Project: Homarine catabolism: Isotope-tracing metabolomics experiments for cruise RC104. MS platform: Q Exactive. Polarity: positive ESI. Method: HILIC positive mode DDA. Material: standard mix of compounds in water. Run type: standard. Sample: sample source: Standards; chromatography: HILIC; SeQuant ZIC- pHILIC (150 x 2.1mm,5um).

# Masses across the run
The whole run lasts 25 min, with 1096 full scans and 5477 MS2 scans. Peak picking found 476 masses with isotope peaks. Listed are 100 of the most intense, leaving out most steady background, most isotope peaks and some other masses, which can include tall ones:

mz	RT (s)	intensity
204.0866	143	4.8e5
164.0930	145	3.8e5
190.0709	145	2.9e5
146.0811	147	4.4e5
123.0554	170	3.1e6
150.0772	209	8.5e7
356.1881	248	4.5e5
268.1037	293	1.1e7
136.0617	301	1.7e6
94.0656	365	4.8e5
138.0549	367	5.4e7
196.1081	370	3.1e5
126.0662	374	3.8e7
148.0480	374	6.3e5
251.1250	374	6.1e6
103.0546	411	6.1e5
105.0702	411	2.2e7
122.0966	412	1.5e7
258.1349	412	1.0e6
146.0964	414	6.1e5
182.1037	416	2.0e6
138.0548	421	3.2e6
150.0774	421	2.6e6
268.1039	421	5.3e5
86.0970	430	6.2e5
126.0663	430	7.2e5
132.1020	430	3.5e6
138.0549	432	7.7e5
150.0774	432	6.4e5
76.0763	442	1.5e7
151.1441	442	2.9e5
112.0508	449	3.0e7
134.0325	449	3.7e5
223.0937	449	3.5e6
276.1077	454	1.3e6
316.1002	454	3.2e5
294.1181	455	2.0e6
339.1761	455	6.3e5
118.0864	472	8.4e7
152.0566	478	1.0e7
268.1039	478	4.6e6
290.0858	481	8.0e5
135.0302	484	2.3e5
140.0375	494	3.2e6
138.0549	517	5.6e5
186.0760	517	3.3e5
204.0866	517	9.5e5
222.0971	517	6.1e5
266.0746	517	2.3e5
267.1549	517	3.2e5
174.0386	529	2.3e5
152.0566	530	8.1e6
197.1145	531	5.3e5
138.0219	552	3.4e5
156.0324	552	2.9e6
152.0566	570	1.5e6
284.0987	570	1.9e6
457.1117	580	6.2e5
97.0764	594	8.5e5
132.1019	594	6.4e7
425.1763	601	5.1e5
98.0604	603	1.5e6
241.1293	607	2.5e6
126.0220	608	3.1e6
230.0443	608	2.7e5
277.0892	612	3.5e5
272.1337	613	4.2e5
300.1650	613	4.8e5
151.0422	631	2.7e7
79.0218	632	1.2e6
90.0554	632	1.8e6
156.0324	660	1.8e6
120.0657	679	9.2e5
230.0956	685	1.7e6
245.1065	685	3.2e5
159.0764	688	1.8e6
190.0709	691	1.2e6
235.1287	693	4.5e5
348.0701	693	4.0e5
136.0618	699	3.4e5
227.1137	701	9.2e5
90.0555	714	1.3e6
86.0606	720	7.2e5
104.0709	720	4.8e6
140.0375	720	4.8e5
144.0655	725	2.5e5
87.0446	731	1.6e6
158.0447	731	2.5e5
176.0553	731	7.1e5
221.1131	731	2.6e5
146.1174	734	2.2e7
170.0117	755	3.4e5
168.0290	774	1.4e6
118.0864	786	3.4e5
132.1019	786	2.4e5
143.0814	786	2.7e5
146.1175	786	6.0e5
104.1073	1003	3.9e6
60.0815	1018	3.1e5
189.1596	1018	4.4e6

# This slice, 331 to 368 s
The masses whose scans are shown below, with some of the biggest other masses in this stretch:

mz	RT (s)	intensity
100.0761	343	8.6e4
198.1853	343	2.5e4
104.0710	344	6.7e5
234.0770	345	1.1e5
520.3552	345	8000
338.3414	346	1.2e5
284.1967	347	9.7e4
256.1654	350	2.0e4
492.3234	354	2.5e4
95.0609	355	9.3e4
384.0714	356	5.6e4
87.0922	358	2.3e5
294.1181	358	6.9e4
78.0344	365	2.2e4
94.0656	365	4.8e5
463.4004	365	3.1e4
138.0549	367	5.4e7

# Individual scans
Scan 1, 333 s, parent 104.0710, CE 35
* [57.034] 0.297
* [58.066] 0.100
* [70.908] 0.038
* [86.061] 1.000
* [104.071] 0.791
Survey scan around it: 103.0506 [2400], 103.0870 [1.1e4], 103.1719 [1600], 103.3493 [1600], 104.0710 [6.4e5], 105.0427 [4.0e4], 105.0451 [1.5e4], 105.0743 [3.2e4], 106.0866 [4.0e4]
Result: [M+H]+ of C4H9NO2, probably 3-aminoisobutanoic acid, CC(CN)C(=O)O.
Candidates for C4H9NO2 [M+H]+, with the chance of each:
3-aminoisobutanoic acid, CC(CN)C(=O)O: 80%
something else: 20%
Assigned peaks:
57.034 C3H5O+
58.066 C3H8N+
86.061 C4H8NO+
104.071 precursor

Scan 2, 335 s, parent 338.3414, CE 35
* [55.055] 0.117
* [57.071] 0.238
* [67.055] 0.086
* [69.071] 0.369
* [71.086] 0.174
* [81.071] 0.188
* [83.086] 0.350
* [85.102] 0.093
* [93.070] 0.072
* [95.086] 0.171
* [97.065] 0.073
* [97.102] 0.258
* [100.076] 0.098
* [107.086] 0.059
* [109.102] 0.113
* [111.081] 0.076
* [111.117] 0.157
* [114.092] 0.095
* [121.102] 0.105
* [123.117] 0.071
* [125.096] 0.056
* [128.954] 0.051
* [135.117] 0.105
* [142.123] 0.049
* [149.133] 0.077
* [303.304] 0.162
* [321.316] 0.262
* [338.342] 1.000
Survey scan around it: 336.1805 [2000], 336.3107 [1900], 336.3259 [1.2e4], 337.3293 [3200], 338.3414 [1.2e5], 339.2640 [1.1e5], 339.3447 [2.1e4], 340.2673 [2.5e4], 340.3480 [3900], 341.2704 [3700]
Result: Likely formula C22H43NO ([M+H]+, ion C22H44NO+). Class: Fatty Acyls.
Assigned peaks:
55.055 C4H7+
57.071 C4H9+
67.055 C5H7+
69.071 C5H9+
71.086 C5H11+
81.071 C6H9+
83.086 C6H11+
85.102 C6H13+
93.070 C7H9+
95.086 C7H11+
97.065 C6H9O+
97.102 C7H13+
100.076 C5H10NO+
107.086 C8H11+
109.102 C8H13+
111.081 C7H11O+
111.117 C8H15+
114.092 C6H12NO+
121.102 C9H13+
123.117 C9H15+
125.096 C8H13O+
135.117 C10H15+
142.123 C8H16NO+
149.133 C11H17+
303.304 C22H39+
321.316 C22H41O+
338.342 precursor

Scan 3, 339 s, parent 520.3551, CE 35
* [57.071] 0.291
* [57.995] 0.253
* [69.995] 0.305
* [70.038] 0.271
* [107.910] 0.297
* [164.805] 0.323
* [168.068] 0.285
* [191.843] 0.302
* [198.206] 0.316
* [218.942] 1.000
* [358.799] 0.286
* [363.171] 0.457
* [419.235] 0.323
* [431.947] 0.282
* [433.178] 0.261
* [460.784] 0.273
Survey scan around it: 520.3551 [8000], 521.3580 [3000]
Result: Ion formula probably C30H51NO4P+. A better scan would help confirm this. Much of the strong signal is not assigned to this ion.

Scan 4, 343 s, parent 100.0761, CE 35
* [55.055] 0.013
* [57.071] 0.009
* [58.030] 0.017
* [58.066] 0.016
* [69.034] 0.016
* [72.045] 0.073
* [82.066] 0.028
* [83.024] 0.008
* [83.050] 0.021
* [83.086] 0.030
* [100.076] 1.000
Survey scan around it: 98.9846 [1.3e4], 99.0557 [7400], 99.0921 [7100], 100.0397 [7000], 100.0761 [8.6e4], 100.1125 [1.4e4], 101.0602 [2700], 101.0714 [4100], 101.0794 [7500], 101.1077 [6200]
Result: Likely formula C5H9NO ([M+H]+, ion C5H10NO+).
Candidates for C5H9NO [M+H]+, with the chance of each:
Butyl isocyanate, CCCCN=C=O: 17%
4-ethylazetidin-2-one, CCC1CC(=O)N1: 7%
something else: 76%
Assigned peaks:
55.055 C4H7+
57.071 C4H9+
58.030 C2H4NO+
58.066 C3H8N+
69.034 C4H5O+
72.045 C3H6NO+
82.066 C5H8N+
83.050 C5H7O+
100.076 precursor

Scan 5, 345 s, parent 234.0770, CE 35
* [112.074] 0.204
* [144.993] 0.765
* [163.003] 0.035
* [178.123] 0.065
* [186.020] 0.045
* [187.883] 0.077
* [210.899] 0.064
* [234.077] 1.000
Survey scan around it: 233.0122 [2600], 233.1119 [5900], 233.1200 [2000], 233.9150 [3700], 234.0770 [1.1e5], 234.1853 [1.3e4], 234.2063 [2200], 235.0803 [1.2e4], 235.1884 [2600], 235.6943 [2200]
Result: Tentatively C[N+](C)(CCO)CCCS(=O)(=O)[O-] (C7H17NO4S, [M+Na]+). Class: Organic sulfonic acids and derivatives.
Candidates for C7H17NO4S [M+Na]+, with the chance of each:
C[N+](C)(CCO)CCCS(=O)(=O)[O-]: 54%
something else: 46%
Assigned peaks:
112.074 C4H11NNaO+
144.993 C3H6NaO3S+
163.003 C3H8NaO4S+
234.077 precursor

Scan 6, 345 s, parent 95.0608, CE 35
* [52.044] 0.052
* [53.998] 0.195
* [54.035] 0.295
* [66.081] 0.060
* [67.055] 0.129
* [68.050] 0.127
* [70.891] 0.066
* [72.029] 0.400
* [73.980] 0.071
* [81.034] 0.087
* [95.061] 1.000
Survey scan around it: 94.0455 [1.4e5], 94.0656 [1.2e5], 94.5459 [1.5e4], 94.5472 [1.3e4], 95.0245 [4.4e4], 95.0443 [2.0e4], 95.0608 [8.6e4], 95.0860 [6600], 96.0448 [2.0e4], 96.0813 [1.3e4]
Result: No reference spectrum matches. No confident formula. Precursor loses HCN to 68.050.

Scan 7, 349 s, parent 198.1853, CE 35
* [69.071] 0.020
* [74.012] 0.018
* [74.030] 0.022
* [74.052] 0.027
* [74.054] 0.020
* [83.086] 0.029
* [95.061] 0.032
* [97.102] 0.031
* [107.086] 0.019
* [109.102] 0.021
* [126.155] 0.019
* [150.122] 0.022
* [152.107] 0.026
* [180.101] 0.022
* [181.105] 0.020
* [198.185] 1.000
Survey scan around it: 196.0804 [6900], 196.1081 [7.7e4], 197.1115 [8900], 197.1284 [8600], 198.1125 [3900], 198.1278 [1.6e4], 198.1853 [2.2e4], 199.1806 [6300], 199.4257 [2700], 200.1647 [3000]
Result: Ion formula probably C12H24NO+.

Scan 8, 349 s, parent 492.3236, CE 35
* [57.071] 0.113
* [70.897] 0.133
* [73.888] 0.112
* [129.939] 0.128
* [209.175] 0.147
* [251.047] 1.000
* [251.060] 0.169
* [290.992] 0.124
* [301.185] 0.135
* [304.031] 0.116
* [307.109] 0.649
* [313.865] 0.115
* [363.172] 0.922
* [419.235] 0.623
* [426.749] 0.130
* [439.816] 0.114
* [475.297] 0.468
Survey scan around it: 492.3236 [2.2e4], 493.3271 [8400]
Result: Likely formula C28H43O4P ([M+NH4]+, ion C28H47NO4P+). Class: Organic phosphoric acids and derivatives.
Candidates for C28H43O4P [M+NH4]+, with the chance of each:
bis(2,4-ditert-butylphenyl) hydrogen phosphate, CC(C)(C)c1ccc(OP(=O)(O)Oc2ccc(C(C)(C)C)cc2C(C)(C)C)c(C(C)(C)C)c1: 49%
bis(2,6-ditert-butylphenyl) hydrogen phosphate, CC(C)(C)c1cccc(C(C)(C)C)c1OP(=O)(O)Oc1c(C(C)(C)C)cccc1C(C)(C)C: 3%
CC(C)(C)CC(C)(C)c1ccc(OP(=O)(O)Oc2ccc(C(C)(C)CC(C)(C)C)cc2)cc1: 3%
something else: 45%
Assigned peaks:
57.071 C4H9+
251.047 C12H12O4P+
363.172 C20H28O4P+
419.235 C24H36O4P+
475.297 C28H44O4P+

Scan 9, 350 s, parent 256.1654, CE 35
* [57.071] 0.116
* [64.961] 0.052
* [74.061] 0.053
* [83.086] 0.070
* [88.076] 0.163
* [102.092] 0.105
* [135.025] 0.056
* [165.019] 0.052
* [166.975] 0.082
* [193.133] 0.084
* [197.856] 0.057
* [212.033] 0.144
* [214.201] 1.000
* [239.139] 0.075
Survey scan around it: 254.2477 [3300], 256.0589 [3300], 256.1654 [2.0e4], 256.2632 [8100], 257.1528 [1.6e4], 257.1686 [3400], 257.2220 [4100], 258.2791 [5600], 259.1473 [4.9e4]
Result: Ion formula probably C12H22N3O3+. A better scan would help confirm this.

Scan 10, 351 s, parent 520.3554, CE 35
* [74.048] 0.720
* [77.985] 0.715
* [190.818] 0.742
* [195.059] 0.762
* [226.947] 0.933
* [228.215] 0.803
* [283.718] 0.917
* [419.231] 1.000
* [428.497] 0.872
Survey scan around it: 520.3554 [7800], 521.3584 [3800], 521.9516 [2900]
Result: Ion formula probably C30H51NO4P+. A better scan would help confirm this. Much of the strong signal is not assigned to this ion.

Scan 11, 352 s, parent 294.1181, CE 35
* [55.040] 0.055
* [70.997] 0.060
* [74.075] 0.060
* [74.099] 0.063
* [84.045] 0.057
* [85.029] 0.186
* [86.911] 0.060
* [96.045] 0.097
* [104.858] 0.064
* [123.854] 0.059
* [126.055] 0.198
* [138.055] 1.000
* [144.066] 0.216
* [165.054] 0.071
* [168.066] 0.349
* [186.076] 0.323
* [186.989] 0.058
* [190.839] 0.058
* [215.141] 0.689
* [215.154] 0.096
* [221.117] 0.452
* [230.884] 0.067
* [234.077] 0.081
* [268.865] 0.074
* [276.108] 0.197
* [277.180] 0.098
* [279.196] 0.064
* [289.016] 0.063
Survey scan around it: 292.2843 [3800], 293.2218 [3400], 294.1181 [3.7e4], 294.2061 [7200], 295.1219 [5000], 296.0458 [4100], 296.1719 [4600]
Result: Tentatively N-Acetylmuramic Acid, CC(=O)NC1C(O)OC(CO)C(O)C1OC(C)C(=O)O (C11H19NO8, [M+H]+). Class: Organooxygen compounds.
Candidates for C11H19NO8 [M+H]+, with the chance of each:
N-Acetylmuramic Acid, CC(=O)NC1C(O)OC(CO)C(O)C1OC(C)C(=O)O: 62%
CC(=O)NC1C(O)OC(CO)C(O)C1OCCC(=O)O: 6%
2-Acetamido-4-O-(1-carboxyethyl)-2-deoxyglucose, CC(=O)NC1C(O)OC(CO)C(OC(C)C(=O)O)C1O: 5%
CC(=O)NC1C(O)OC(CO)C(O)C1OC(=O)C(C)O: 5%
something else: 22%
Assigned peaks:
84.045 C4H6NO+
85.029 C4H5O2+
96.045 C5H6NO+
126.055 C6H8NO2+
138.055 C7H8NO2+
144.066 C6H10NO3+
165.054 C9H9O3+
168.066 C8H10NO3+
186.076 C8H12NO4+
276.108 C11H18NO7+

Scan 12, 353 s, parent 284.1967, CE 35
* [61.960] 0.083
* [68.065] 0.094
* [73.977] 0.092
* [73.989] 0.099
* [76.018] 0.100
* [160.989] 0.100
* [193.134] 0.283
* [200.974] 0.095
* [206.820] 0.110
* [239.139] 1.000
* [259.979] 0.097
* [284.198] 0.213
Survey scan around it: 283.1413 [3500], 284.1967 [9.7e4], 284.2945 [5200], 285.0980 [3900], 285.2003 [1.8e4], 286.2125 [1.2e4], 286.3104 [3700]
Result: Ion formula probably C14H26N3O3+. A better scan would help confirm this.
Assigned peaks:
193.134 C11H17N2O+
239.139 C12H19N2O3+
284.198 precursor

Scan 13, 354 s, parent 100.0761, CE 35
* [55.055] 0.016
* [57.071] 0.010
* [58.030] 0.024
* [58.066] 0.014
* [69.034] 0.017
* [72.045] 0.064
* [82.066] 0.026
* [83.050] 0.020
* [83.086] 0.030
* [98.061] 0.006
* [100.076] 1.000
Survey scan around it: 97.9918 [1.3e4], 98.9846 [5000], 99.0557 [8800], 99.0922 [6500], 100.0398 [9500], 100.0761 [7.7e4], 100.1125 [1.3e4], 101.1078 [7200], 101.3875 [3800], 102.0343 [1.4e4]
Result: Likely formula C5H9NO ([M+H]+, ion C5H10NO+).
Candidates for C5H9NO [M+H]+, with the chance of each:
Butyl isocyanate, CCCCN=C=O: 17%
4-ethylazetidin-2-one, CCC1CC(=O)N1: 7%
something else: 76%
Assigned peaks:
55.055 C4H7+
57.071 C4H9+
58.030 C2H4NO+
58.066 C3H8N+
69.034 C4H5O+
72.045 C3H6NO+
82.066 C5H8N+
83.050 C5H7O+
100.076 precursor

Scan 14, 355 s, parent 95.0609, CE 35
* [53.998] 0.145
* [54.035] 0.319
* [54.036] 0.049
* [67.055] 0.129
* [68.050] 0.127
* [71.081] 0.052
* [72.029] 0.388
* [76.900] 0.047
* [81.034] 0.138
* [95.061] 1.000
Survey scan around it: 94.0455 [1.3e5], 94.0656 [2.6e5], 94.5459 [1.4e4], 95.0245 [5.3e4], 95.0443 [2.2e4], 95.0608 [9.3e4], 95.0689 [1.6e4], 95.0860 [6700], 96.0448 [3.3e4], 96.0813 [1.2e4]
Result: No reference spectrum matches. No confident formula. Precursor loses HCN to 68.050. The spectrum may be mixed.

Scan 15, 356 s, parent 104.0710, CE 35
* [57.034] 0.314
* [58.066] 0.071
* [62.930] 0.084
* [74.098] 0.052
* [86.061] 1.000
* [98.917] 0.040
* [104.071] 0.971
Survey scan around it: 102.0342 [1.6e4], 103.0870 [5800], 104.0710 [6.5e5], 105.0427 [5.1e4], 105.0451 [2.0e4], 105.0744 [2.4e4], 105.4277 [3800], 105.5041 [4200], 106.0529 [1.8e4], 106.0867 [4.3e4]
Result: [M+H]+ of C4H9NO2, probably 3-aminoisobutanoic acid, CC(CN)C(=O)O.
Candidates for C4H9NO2 [M+H]+, with the chance of each:
3-aminoisobutanoic acid, CC(CN)C(=O)O: 80%
something else: 20%
Assigned peaks:
57.034 C3H5O+
58.066 C3H8N+
86.061 C4H8NO+
104.071 precursor

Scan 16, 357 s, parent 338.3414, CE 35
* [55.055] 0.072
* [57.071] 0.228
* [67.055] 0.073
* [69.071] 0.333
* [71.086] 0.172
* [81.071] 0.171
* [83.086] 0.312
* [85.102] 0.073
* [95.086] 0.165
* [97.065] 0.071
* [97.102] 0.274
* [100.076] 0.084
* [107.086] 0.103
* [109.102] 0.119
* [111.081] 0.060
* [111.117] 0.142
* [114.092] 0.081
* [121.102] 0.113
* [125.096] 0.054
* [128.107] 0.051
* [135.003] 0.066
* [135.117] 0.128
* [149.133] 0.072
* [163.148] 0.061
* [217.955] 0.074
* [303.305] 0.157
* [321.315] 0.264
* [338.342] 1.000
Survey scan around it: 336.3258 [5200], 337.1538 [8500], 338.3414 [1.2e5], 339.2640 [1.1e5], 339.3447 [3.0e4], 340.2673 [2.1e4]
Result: Probably FA 22:1 amide, C22H43NO, as [M+H]+.
Assigned peaks:
55.055 C4H7+
57.071 C4H9+
67.055 C5H7+
69.071 C5H9+
71.086 C5H11+
81.071 C6H9+
83.086 C6H11+
85.102 C6H13+
95.086 C7H11+
97.065 C6H9O+
97.102 C7H13+
100.076 C5H10NO+
107.086 C8H11+
109.102 C8H13+
111.081 C7H11O+
111.117 C8H15+
114.092 C6H12NO+
121.102 C9H13+
125.096 C8H13O+
128.107 C7H14NO+
135.117 C10H15+
149.133 C11H17+
163.148 C12H19+
303.305 C22H39+
321.315 C22H41O+
338.342 precursor

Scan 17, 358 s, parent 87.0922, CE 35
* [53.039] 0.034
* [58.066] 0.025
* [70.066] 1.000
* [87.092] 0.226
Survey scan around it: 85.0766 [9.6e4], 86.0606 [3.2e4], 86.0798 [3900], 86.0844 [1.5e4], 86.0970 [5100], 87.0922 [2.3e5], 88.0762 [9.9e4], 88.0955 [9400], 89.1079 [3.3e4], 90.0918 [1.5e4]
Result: Likely formula C4H10N2 ([M+H]+, ion C4H11N2+).
Candidates for C4H10N2 [M+H]+, with the chance of each:
2-methylprop-1-ene-1,1-diamine, CC(C)=C(N)N: 11%
1-imino-2-methylpropan-2-amine, CC(C)(N)C=N: 4%
but-3-ene-1,1-diamine, C=CCC(N)N: 4%
2-(methylideneamino)propan-2-amine, C=NC(C)(C)N: 4%
pyrrolidin-3-amine, NC1CCNC1: 3%
something else: 74%
Assigned peaks:
70.066 C4H8N+
87.092 precursor

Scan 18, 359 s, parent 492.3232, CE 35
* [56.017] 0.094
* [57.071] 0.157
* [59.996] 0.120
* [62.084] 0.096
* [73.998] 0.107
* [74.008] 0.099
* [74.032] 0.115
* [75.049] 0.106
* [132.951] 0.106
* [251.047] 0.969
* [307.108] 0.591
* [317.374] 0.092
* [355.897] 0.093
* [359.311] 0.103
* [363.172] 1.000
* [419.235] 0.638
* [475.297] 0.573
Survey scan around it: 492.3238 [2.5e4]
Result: Likely formula C28H43O4P ([M+NH4]+, ion C28H47NO4P+). A better scan would help confirm this.
Candidates for C28H43O4P [M+NH4]+, with the chance of each:
bis(2,4-ditert-butylphenyl) hydrogen phosphate, CC(C)(C)c1ccc(OP(=O)(O)Oc2ccc(C(C)(C)C)cc2C(C)(C)C)c(C(C)(C)C)c1: 25%
bis(2,6-ditert-butylphenyl) hydrogen phosphate, CC(C)(C)c1cccc(C(C)(C)C)c1OP(=O)(O)Oc1c(C(C)(C)C)cccc1C(C)(C)C: 7%
CC(C)(C)CC(C)(C)c1ccc(OP(=O)(O)Oc2ccc(C(C)(C)CC(C)(C)C)cc2)cc1: 3%
something else: 65%
Assigned peaks:
57.071 C4H9+
251.047 C12H12O4P+
363.172 C20H28O4P+
419.235 C24H36O4P+
475.297 C28H44O4P+

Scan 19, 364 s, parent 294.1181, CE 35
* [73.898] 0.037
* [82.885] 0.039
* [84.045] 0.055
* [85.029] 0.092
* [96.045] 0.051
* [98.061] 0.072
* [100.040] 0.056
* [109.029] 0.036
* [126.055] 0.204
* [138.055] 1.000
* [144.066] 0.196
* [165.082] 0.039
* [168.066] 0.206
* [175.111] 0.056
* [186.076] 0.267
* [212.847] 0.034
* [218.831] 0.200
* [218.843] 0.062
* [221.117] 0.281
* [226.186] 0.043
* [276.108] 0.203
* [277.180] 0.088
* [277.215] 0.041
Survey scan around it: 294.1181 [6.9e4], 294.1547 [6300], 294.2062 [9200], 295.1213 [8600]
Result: Likely N-Acetylmuramic Acid, CC(=O)NC1C(O)OC(CO)C(O)C1OC(C)C(=O)O or a close isomer (C11H19NO8, [M+H]+). Class: Organooxygen compounds.
Candidates for C11H19NO8 [M+H]+, with the chance of each:
N-Acetylmuramic Acid, CC(=O)NC1C(O)OC(CO)C(O)C1OC(C)C(=O)O: 61%
something else: 39%
Assigned peaks:
84.045 C4H6NO+
85.029 C4H5O2+
96.045 C5H6NO+
98.061 C5H8NO+
100.040 C4H6NO2+
126.055 C6H8NO2+
138.055 C7H8NO2+
144.066 C6H10NO3+
168.066 C8H10NO3+
186.076 C8H12NO4+
276.108 C11H18NO7+

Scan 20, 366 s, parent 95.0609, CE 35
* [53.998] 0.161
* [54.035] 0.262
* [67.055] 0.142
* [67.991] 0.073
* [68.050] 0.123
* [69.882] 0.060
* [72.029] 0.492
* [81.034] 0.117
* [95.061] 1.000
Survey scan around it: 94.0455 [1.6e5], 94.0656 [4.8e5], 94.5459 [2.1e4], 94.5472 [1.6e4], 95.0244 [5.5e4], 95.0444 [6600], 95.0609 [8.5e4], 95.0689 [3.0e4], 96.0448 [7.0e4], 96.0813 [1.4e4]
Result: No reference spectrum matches. No confident formula. The spectrum may be mixed.

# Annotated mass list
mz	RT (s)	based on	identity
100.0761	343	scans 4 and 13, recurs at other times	probably C5H9NO [M+H]+ (perhaps background, or a peak's tail)
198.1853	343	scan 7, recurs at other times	tentatively C12H24NO+ (perhaps background, or a peak's tail)
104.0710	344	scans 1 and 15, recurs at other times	likely 3-aminoisobutanoic acid, C4H9NO2 [M+H]+ (perhaps background, or a peak's tail)
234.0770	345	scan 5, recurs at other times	tentatively C[N+](C)(CCO)CCCS(=O)(=O)[O-], C7H17NO4S [M+Na]+, usually a lab contaminant (perhaps background, or a peak's tail)
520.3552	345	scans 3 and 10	tentatively C30H51NO4P+ (the spectrum may be mixed)
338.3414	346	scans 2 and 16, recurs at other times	likely FA 22:1 amide, C22H43NO [M+H]+, usually a lab contaminant (perhaps background, or a peak's tail)
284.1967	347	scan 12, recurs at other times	tentatively C14H26N3O3+ (perhaps background, or a peak's tail)
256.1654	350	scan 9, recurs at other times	tentatively C12H22N3O3+ (perhaps background, or a peak's tail)
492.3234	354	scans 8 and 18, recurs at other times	probably C28H43O4P [M+NH4]+ (perhaps background, or a peak's tail)
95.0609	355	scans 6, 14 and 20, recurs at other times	unlabelled (perhaps background, or a peak's tail)
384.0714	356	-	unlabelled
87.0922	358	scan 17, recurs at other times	probably C4H10N2 [M+H]+ (perhaps background, or a peak's tail)
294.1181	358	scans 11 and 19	likely N-Acetylmuramic Acid or an isomer, C11H19NO8 [M+H]+
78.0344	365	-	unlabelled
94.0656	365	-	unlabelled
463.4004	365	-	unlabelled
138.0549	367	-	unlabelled